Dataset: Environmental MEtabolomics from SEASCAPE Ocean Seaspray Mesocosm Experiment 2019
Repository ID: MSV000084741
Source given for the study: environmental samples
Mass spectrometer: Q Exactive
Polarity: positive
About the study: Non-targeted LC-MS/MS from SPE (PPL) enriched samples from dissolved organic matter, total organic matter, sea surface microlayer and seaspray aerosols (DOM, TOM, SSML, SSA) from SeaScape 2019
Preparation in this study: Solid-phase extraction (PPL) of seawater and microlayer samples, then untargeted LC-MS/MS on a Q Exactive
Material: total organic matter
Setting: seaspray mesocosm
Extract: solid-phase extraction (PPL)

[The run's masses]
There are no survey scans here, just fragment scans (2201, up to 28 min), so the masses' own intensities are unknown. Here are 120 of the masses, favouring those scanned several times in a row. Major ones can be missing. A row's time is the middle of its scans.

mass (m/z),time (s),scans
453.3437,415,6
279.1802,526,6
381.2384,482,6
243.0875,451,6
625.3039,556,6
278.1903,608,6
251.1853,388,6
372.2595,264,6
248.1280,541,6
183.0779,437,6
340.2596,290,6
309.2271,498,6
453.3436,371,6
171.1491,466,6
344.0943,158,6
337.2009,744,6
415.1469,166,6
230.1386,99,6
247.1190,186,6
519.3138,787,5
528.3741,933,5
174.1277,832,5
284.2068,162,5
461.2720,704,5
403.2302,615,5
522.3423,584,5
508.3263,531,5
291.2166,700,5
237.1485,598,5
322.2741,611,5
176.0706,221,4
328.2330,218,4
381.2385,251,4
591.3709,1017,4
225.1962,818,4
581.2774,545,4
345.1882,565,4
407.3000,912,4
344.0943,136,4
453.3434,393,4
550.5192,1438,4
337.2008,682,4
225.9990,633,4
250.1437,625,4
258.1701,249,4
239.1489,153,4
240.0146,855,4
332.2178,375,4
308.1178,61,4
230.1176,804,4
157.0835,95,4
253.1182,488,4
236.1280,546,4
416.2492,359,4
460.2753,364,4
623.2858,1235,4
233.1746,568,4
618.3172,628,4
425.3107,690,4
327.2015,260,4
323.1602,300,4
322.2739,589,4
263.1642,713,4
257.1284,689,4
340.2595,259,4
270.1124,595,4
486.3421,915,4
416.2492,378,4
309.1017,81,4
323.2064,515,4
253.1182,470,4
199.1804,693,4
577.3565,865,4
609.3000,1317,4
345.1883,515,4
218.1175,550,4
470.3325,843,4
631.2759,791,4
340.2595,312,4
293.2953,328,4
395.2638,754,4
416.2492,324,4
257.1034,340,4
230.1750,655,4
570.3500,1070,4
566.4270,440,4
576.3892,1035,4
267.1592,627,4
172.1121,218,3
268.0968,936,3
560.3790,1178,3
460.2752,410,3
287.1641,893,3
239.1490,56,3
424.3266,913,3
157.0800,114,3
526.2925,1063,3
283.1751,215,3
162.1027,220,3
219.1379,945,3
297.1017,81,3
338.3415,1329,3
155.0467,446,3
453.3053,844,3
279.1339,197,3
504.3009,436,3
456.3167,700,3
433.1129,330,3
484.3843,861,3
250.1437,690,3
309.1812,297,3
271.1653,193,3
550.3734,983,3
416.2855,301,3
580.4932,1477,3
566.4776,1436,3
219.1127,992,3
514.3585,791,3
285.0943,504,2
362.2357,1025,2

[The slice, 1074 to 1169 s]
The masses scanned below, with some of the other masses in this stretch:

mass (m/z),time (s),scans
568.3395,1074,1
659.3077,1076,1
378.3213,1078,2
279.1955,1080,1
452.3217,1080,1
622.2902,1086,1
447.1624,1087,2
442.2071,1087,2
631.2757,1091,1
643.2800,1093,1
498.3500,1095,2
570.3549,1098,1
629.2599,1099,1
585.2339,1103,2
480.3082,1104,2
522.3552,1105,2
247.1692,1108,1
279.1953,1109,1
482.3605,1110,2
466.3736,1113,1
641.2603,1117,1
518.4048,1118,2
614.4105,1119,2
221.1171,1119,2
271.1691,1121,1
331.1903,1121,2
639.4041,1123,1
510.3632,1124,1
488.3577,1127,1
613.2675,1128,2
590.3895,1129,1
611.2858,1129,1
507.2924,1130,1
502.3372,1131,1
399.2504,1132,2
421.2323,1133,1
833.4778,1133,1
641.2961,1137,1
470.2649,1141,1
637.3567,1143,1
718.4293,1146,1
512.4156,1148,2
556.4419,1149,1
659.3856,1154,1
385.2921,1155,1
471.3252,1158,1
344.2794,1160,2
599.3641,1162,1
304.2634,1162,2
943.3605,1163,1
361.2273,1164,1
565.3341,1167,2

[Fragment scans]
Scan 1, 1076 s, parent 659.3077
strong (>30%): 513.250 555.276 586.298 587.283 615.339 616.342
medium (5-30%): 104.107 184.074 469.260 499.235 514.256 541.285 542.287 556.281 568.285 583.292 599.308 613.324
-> Best ion formula, uncertain: C36H43N4O8+. This scan alone may not settle the call.

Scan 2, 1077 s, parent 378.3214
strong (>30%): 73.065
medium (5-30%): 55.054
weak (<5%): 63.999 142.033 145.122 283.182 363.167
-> Best ion formula, uncertain: C20H44NO5+.
Candidates for C20H40O5 [M+NH4]+, with the chance of each: 1,6,11,16,21-pentaoxacyclopentacosane, C1CCOCCCCOCCCCOCCCCOCCCCOC1: 0.48; other: 0.52
Peaks: 73.065 C4H9O+; 55.054 C4H7+

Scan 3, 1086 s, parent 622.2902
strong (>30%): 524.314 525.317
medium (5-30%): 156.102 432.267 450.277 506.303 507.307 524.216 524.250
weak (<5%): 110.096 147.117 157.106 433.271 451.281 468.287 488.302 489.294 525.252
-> Precursor loses H3PO4 to 524.314. By mass alone: 156.102 C8H14NO2+. No confident formula. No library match.

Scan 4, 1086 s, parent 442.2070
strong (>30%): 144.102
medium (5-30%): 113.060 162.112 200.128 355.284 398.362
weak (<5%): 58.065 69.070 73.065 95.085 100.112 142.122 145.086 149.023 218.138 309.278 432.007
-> Ion formula C21H32NO9+; adduct and structure open. This scan alone may not settle the call.
Peaks: 200.128 C10H18NO3+; 162.112 C7H16NO3+; 113.060 C6H9O2+

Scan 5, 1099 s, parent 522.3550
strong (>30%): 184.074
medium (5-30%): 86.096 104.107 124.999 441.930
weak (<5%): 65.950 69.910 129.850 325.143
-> LPC 18:1, C26H52NO7P, [M+H]+; lysophosphatidylcholine by its class-specific fragments. Double-bond position and branching are not determined.
Peaks: 184.074 C5H15NO4P+; 124.999 C2H6O4P+; 104.107 C5H14NO+; 86.096 C5H12N+

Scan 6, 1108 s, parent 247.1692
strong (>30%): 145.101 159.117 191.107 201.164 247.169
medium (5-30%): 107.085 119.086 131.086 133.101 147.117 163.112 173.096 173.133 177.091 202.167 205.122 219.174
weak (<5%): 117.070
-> Ion formula C16H23O2+; adduct and structure open.
Peaks: 247.169 C16H23O2+ precursor; 219.174 C15H23O+ (loss of CO); 205.122 C13H17O2+ (loss of C3H6); 201.164 C15H21+ (loss of CH2O2); 191.107 C12H15O2+ (loss of C4H8); 177.091 C11H13O2+ (loss of C5H10); 173.133 C13H17+ (loss of C3H6O2); 173.096 C12H13O+ (loss of C4H10O); 163.112 C11H15O+ (loss of C5H8O); 159.117 C12H15+ (loss of C4H8O2); 147.117 C11H15+; 145.101 C11H13+; 133.101 C10H13+; 131.086 C10H11+; 119.086 C9H11+; 117.070 C9H9+; 107.085 C8H11+

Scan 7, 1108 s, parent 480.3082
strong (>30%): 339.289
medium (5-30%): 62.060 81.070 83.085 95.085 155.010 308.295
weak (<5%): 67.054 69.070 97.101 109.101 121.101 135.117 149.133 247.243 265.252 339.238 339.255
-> Level 3: LPE 18:1 | C23H46NO7P | [M+H]+. Double-bond position and branching are not determined.
Peaks: 339.289 C21H39O3+; 308.295 C20H38NO+; 265.252 C18H33O+; 155.010 C3H8O5P+; 135.117 C10H15+; 121.101 C9H13+; 109.101 C8H13+; 97.101 C7H13+; 95.085 C7H11+; 83.085 C6H11+; 81.070 C6H9+; 69.070 C5H9+; 62.060 C2H8NO+

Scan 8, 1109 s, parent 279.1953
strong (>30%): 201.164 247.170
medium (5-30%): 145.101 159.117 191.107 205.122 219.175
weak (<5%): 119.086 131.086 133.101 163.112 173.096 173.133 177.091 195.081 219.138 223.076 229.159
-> Ion formula C17H27O3+; adduct and structure open.
Peaks: 247.170 C16H23O2+ (loss of CH4O); 219.175 C15H23O+ (loss of C2H4O2); 219.138 C14H19O2+ (loss of C3H8O); 205.122 C13H17O2+ (loss of C4H10O); 201.164 C15H21+ (loss of C2H6O3); 191.107 C12H15O2+ (loss of C5H12O); 159.117 C12H15+; 145.101 C11H13+

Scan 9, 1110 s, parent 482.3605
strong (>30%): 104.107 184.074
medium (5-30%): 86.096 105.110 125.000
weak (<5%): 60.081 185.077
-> [M+H]+ of LPC O-16:0, C24H52NO6P; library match, given at the level the spectrum supports.
Peaks: 184.074 C5H15NO4P+; 125.000 C2H6O4P+; 104.107 C5H14NO+; 86.096 C5H12N+; 60.081 C3H10N+

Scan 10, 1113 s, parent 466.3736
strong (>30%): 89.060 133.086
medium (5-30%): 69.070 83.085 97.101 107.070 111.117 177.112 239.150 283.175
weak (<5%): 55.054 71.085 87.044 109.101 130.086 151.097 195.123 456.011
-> Likely formula C24H48O7 ([M+NH4]+, ion C24H52NO7+).
Candidates for C24H48O7 [M+NH4]+, with the chance of each: CCCCCCCCCCC=COCCOCCOCCOCCOCCOCCO (in silico): 0.08; OCCOCCOCCOCCOCCOCCOC1CCCCCCCCCCC1 (in silico): 0.05; other: 0.87
Peaks: 283.175 C12H27O7+; 195.123 C8H19O5+; 151.097 C6H15O4+; 111.117 C8H15+; 107.070 C4H11O3+; 97.101 C7H13+; 83.085 C6H11+; 69.070 C5H9+

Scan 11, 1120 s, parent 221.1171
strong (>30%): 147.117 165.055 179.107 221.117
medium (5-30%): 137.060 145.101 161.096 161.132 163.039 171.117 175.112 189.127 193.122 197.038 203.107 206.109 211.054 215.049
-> Ion formula C13H17O3+; adduct and structure open.
Peaks: 221.117 C13H17O3+ precursor; 203.107 C13H15O2+ (loss of H2O); 193.122 C12H17O2+ (loss of CO); 179.107 C11H15O2+ (loss of C2H2O); 175.112 C12H15O+ (loss of CH2O2); 165.055 C9H9O3+ (loss of C4H8); 163.039 C9H7O3+ (loss of C4H10); 161.096 C11H13O+ (loss of C2H4O2); 147.117 C11H15+ (loss of C2H2O3); 145.101 C11H13+ (loss of C2H4O3); 137.060 C8H9O2+ (loss of C5H8O)

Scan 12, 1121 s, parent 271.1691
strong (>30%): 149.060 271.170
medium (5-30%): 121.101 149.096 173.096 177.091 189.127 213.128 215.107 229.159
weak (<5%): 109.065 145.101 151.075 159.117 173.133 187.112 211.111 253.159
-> Ion formula C18H23O2+; adduct and structure open.
Peaks: 271.170 C18H23O2+ precursor; 253.159 C18H21O+ (loss of H2O); 229.159 C16H21O+ (loss of C2H2O); 215.107 C14H15O2+ (loss of C4H8); 213.128 C15H17O+ (loss of C3H6O); 211.111 C15H15O+ (loss of C3H8O); 189.127 C13H17O+ (loss of C5H6O); 187.112 C13H15O+ (loss of C5H8O); 177.091 C11H13O2+ (loss of C7H10); 173.133 C13H17+ (loss of C5H6O2); 173.096 C12H13O+ (loss of C6H10O); 159.117 C12H15+; 151.075 C9H11O2+; 149.096 C10H13O+; 149.060 C9H9O2+; 145.101 C11H13+; 121.101 C9H13+; 109.065 C7H9O+

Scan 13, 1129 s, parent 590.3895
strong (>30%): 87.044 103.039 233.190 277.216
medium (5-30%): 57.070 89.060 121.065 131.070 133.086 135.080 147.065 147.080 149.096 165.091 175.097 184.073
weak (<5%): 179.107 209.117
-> Likely formula C30H52O10 ([M+NH4]+, ion C30H56NO10+).
Candidates for C30H52O10 [M+NH4]+, with the chance of each: CC(C)(C)CC(C)(C)c1ccc(OCCOCCOCCOCCOCCOCCOCCOCC(=O)O)cc1 (in silico): 0.18; CCCCCCCCc1ccc(OCCOCCOCCOCCOCCOCCOCCOCC(=O)O)cc1: 0.07; other: 0.75
Peaks: 277.216 C18H29O2+; 233.190 C16H25O+; 209.117 C12H17O3+; 175.097 C8H15O4+; 165.091 C10H13O2+; 149.096 C10H13O+; 147.080 C10H11O+; 147.065 C6H11O4+; 135.080 C9H11O+; 133.086 C6H13O3+; 131.070 C6H11O3+; 121.065 C8H9O+; 103.039 C4H7O3+; 89.060 C4H9O2+; 87.044 C4H7O2+; 57.070 C4H9+

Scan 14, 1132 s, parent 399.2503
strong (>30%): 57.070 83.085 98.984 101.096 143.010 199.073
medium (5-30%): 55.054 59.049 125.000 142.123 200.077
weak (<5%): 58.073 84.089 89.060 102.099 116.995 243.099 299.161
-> C18H39O7P, seen as [M+H]+. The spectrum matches Tri(butoxyethyl)phosphate, CCCCOCCOP(=O)(OCCOCCCC)OCCOCCCC (MSI level 2). Stereochemistry is not determined.
Peaks: 299.161 C12H28O6P+; 243.099 C8H20O6P+; 199.073 C6H16O5P+; 143.010 C2H8O5P+; 125.000 C2H6O4P+; 101.096 C6H13O+; 98.984 H4O4P+; 89.060 C4H9O2+; 83.085 C6H11+; 59.049 C3H7O+; 57.070 C4H9+; 55.054 C4H7+

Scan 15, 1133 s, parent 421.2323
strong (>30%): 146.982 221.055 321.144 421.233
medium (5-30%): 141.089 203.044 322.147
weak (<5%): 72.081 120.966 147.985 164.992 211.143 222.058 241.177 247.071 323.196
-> Comes out with scan 14, and the two masses fit one molecule, C18H39O7P, as [M+H]+ there and [M+Na]+ here. So this ion is probably C18H39NaO7P+.
Candidates for C18H39O7P [M+Na]+, with the chance of each: Tri(butoxyethyl)phosphate, CCCCOCCOP(=O)(OCCOCCCC)OCCOCCCC: 0.17; other: 0.83
Peaks: 421.233 C18H39NaO7P+ precursor; 321.144 C12H27NaO6P+; 221.055 C6H15NaO5P+; 203.044 C6H13NaO4P+; 146.982 C2H5NaO4P+; 141.089 C6H14NaO2+

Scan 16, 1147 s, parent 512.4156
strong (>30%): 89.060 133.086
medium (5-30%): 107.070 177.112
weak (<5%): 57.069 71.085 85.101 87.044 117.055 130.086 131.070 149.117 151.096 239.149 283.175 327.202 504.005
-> Likely formula C26H54O8 ([M+NH4]+, ion C26H58NO8+). Likely class: Organooxygen compounds.
Candidates for C26H54O8 [M+NH4]+, with the chance of each: Dodecylheptaglycol, CCCCCCCCCCCCOCCOCCOCCOCCOCCOCCOCCO: 0.32; CCCCCCCCCCC(C)OCCOCCOCCOCCOCCOCCOCCO (in silico): 0.04; other: 0.64
Peaks: 177.112 C8H17O4+; 133.086 C6H13O3+; 107.070 C4H11O3+; 89.060 C4H9O2+

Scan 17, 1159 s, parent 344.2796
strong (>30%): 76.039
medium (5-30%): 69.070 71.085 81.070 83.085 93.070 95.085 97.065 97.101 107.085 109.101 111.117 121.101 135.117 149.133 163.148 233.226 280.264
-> Ion formula C19H38NO4+; adduct and structure open.
Peaks: 280.264 C18H34NO+ (loss of CH2O2 + H2O); 233.226 C17H29+; 163.148 C12H19+; 149.133 C11H17+; 135.117 C10H15+; 121.101 C9H13+; 111.117 C8H15+; 109.101 C8H13+; 107.085 C8H11+; 97.101 C7H13+; 97.065 C6H9O+; 95.085 C7H11+; 93.070 C7H9+; 83.085 C6H11+; 81.070 C6H9+; 76.039 C2H6NO2+; 71.085 C5H11+; 69.070 C5H9+

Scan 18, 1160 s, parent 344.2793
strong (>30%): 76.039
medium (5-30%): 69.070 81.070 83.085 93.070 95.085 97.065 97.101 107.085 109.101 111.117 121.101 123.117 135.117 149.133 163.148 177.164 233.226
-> Ion formula C19H38NO4+; adduct and structure open.
Peaks: 233.226 C17H29+; 177.164 C13H21+; 163.148 C12H19+; 149.133 C11H17+; 135.117 C10H15+; 123.117 C9H15+; 121.101 C9H13+; 111.117 C8H15+; 109.101 C8H13+; 107.085 C8H11+; 97.101 C7H13+; 97.065 C6H9O+; 95.085 C7H11+; 93.070 C7H9+; 83.085 C6H11+; 81.070 C6H9+; 76.039 C2H6NO2+; 69.070 C5H9+

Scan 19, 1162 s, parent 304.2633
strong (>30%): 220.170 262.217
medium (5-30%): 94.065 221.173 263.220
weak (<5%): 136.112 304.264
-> Likely formula C20H33NO ([M+H]+, ion C20H34NO+).
Candidates for C20H33NO [M+H]+, with the chance of each: CCCCCCCC(=O)Nc1c(C(C)C)cccc1C(C)C (in silico): 0.16; other: 0.84
Peaks: 304.264 C20H34NO+ precursor; 262.217 C17H28NO+ (loss of C3H6); 220.170 C14H22NO+ (loss of C6H12); 136.112 C9H14N+; 94.065 C6H8N+

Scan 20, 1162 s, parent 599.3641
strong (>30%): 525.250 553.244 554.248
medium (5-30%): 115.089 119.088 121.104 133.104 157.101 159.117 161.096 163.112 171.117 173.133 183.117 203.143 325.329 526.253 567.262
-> By mass alone: 173.133 C13H17+, 171.117 C13H15+, 163.112 C11H15O+, 161.096 C11H13O+, 159.117 C12H15+, 157.101 C12H13+. No confident formula. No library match.

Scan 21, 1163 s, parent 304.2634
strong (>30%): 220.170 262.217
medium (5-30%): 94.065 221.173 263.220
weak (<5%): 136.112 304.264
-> Likely formula C20H33NO ([M+H]+, ion C20H34NO+).
Candidates for C20H33NO [M+H]+, with the chance of each: CCCCCCCC(=O)Nc1c(C(C)C)cccc1C(C)C (in silico): 0.16; other: 0.84
Peaks: 304.264 C20H34NO+ precursor; 262.217 C17H28NO+ (loss of C3H6); 220.170 C14H22NO+ (loss of C6H12); 136.112 C9H14N+; 94.065 C6H8N+

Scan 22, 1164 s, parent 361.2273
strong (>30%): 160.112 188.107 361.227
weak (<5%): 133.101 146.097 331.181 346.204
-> Likely formula C24H28N2O ([M+H]+, ion C24H29N2O+).
Candidates for C24H28N2O [M+H]+, with the chance of each: CN1C(=CC2C(=O)C(C)(C)c3ccccc3N2C)C(C)(C)c2ccccc21: 0.26; CN1C2=CC3(OC2C(C)(C)c2ccccc21)N(C)c1ccccc1C3(C)C: 0.11; CN(C)c1ccc(C=C2CCCC(=Cc3ccc(N(C)C)cc3)C2=O)cc1: 0.05; other: 0.58
Peaks: 361.227 C24H29N2O+ precursor; 188.107 C12H14NO+; 160.112 C11H14N+

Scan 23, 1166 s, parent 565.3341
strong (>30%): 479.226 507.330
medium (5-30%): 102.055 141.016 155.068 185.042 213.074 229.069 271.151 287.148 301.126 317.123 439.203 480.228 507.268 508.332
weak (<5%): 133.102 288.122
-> Likely formula C29H50O9 ([M+Na]+, ion C29H50NaO9+).
Candidates for C29H50O9 [M+Na]+, with the chance of each: CCCCCCC(C)(C)c1ccc(OCCOCCOCCOCCOCCOCCOCC(=O)O)cc1 (in silico): 0.09; CCC(C)CCC(CC)c1ccc(OCCOCCOCCOCCOCCOCCOCC(=O)O)cc1: 0.05; other: 0.86
Peaks: 507.330 C27H48NaO7+ (loss of C2H2O2); 479.226 C23H36NaO9+ (loss of C6H14); 317.123 C14H21O8+; 301.126 C12H22NaO7+; 287.148 C14H23O6+; 271.151 C12H24NaO5+; 213.074 C8H14NaO5+; 185.042 C6H10NaO5+; 155.068 C6H12NaO3+; 141.016 C4H6NaO4+; 133.102 C10H13+

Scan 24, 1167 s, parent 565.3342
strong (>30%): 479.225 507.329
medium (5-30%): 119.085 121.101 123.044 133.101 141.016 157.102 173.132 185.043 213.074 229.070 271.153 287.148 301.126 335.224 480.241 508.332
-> Likely formula C29H50O9 ([M+Na]+, ion C29H50NaO9+).
Candidates for C29H50O9 [M+Na]+, with the chance of each: CCCCCCC(C)(C)c1ccc(OCCOCCOCCOCCOCCOCCOCC(=O)O)cc1 (in silico): 0.09; CCC(C)CCC(CC)c1ccc(OCCOCCOCCOCCOCCOCCOCC(=O)O)cc1: 0.05; other: 0.86
Peaks: 507.329 C27H48NaO7+ (loss of C2H2O2); 479.225 C23H36NaO9+ (loss of C6H14); 301.126 C12H22NaO7+; 271.153 C14H23O5+; 229.070 C10H13O6+; 213.074 C8H14NaO5+; 173.132 C13H17+; 157.102 C12H13+; 141.016 C4H6NaO4+; 133.101 C10H13+; 123.044 C7H7O2+; 121.101 C9H13+; 119.085 C9H11+

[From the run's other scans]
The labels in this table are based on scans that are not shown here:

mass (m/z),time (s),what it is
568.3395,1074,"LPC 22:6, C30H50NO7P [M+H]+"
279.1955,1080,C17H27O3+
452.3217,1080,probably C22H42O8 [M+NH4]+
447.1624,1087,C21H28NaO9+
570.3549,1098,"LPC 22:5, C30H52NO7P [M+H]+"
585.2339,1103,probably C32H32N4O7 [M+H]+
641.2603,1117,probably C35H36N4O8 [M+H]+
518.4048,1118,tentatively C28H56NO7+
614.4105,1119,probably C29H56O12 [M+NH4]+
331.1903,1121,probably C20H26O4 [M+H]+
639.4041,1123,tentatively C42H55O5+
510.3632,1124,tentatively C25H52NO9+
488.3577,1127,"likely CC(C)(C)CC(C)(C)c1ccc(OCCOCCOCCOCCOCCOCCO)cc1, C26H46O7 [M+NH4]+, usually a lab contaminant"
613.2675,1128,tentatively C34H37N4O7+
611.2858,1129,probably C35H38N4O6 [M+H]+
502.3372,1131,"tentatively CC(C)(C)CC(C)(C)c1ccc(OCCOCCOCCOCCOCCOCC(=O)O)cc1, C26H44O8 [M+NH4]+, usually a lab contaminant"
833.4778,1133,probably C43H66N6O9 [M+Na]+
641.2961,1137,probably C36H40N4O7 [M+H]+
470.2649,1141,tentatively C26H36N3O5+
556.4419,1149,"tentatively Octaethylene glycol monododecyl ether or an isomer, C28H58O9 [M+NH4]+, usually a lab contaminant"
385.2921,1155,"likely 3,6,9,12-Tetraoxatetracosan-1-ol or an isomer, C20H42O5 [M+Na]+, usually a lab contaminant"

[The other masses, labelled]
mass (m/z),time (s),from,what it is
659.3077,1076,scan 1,tentatively C36H43N4O8+
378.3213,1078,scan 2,tentatively C20H44NO5+
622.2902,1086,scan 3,unassigned
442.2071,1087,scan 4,probably C21H32NO9+
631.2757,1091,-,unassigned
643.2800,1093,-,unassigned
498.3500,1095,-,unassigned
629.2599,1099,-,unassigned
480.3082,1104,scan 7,"LPE 18:1, C23H46NO7P [M+H]+"
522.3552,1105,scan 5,"LPC 18:1, C26H52NO7P [M+H]+"
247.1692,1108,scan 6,C16H23O2+
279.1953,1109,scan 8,C17H27O3+
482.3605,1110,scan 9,"putatively LPC O-16:0, C24H52NO6P [M+H]+"
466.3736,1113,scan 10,probably C24H48O7 [M+NH4]+
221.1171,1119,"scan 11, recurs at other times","C13H17O3+ (perhaps background, or a peak's tail)"
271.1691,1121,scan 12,C18H23O2+
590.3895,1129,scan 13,probably C30H52O10 [M+NH4]+
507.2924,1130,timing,"probably [M+Na]+ of the molecule that gives 502.3372 (C26H44O8), usually a lab contaminant"
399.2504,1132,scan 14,"putatively Tri(butoxyethyl)phosphate, C18H39O7P [M+H]+, usually a lab contaminant"
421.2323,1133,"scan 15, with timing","probably [M+Na]+ of the molecule that gives 399.2504 (putatively Tri(butoxyethyl)phosphate), usually a lab contaminant"
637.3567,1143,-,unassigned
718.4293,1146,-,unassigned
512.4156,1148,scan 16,probably C26H54O8 [M+NH4]+
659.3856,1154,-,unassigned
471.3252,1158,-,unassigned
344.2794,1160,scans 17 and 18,C19H38NO4+
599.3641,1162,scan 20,unassigned
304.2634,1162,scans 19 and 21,probably C20H33NO [M+H]+
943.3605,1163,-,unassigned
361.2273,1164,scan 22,probably C24H28N2O [M+H]+
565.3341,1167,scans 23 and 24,probably C29H50O9 [M+Na]+

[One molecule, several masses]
- At 1131 s, 2 masses probably come from one molecule, tentatively CC(C)(C)CC(C)(C)c1ccc(OCCOCCOCCOCCOCCOCC(=O)O)cc1 (C26H44O8), usually a lab contaminant: 502.3372 [M+NH4]+ and 507.2924 [M+Na]+.
- At 1132 s, 2 masses probably come from one molecule, putatively Tri(butoxyethyl)phosphate (C18H39O7P), usually a lab contaminant: 399.2504 [M+H]+ and 421.2323 [M+Na]+.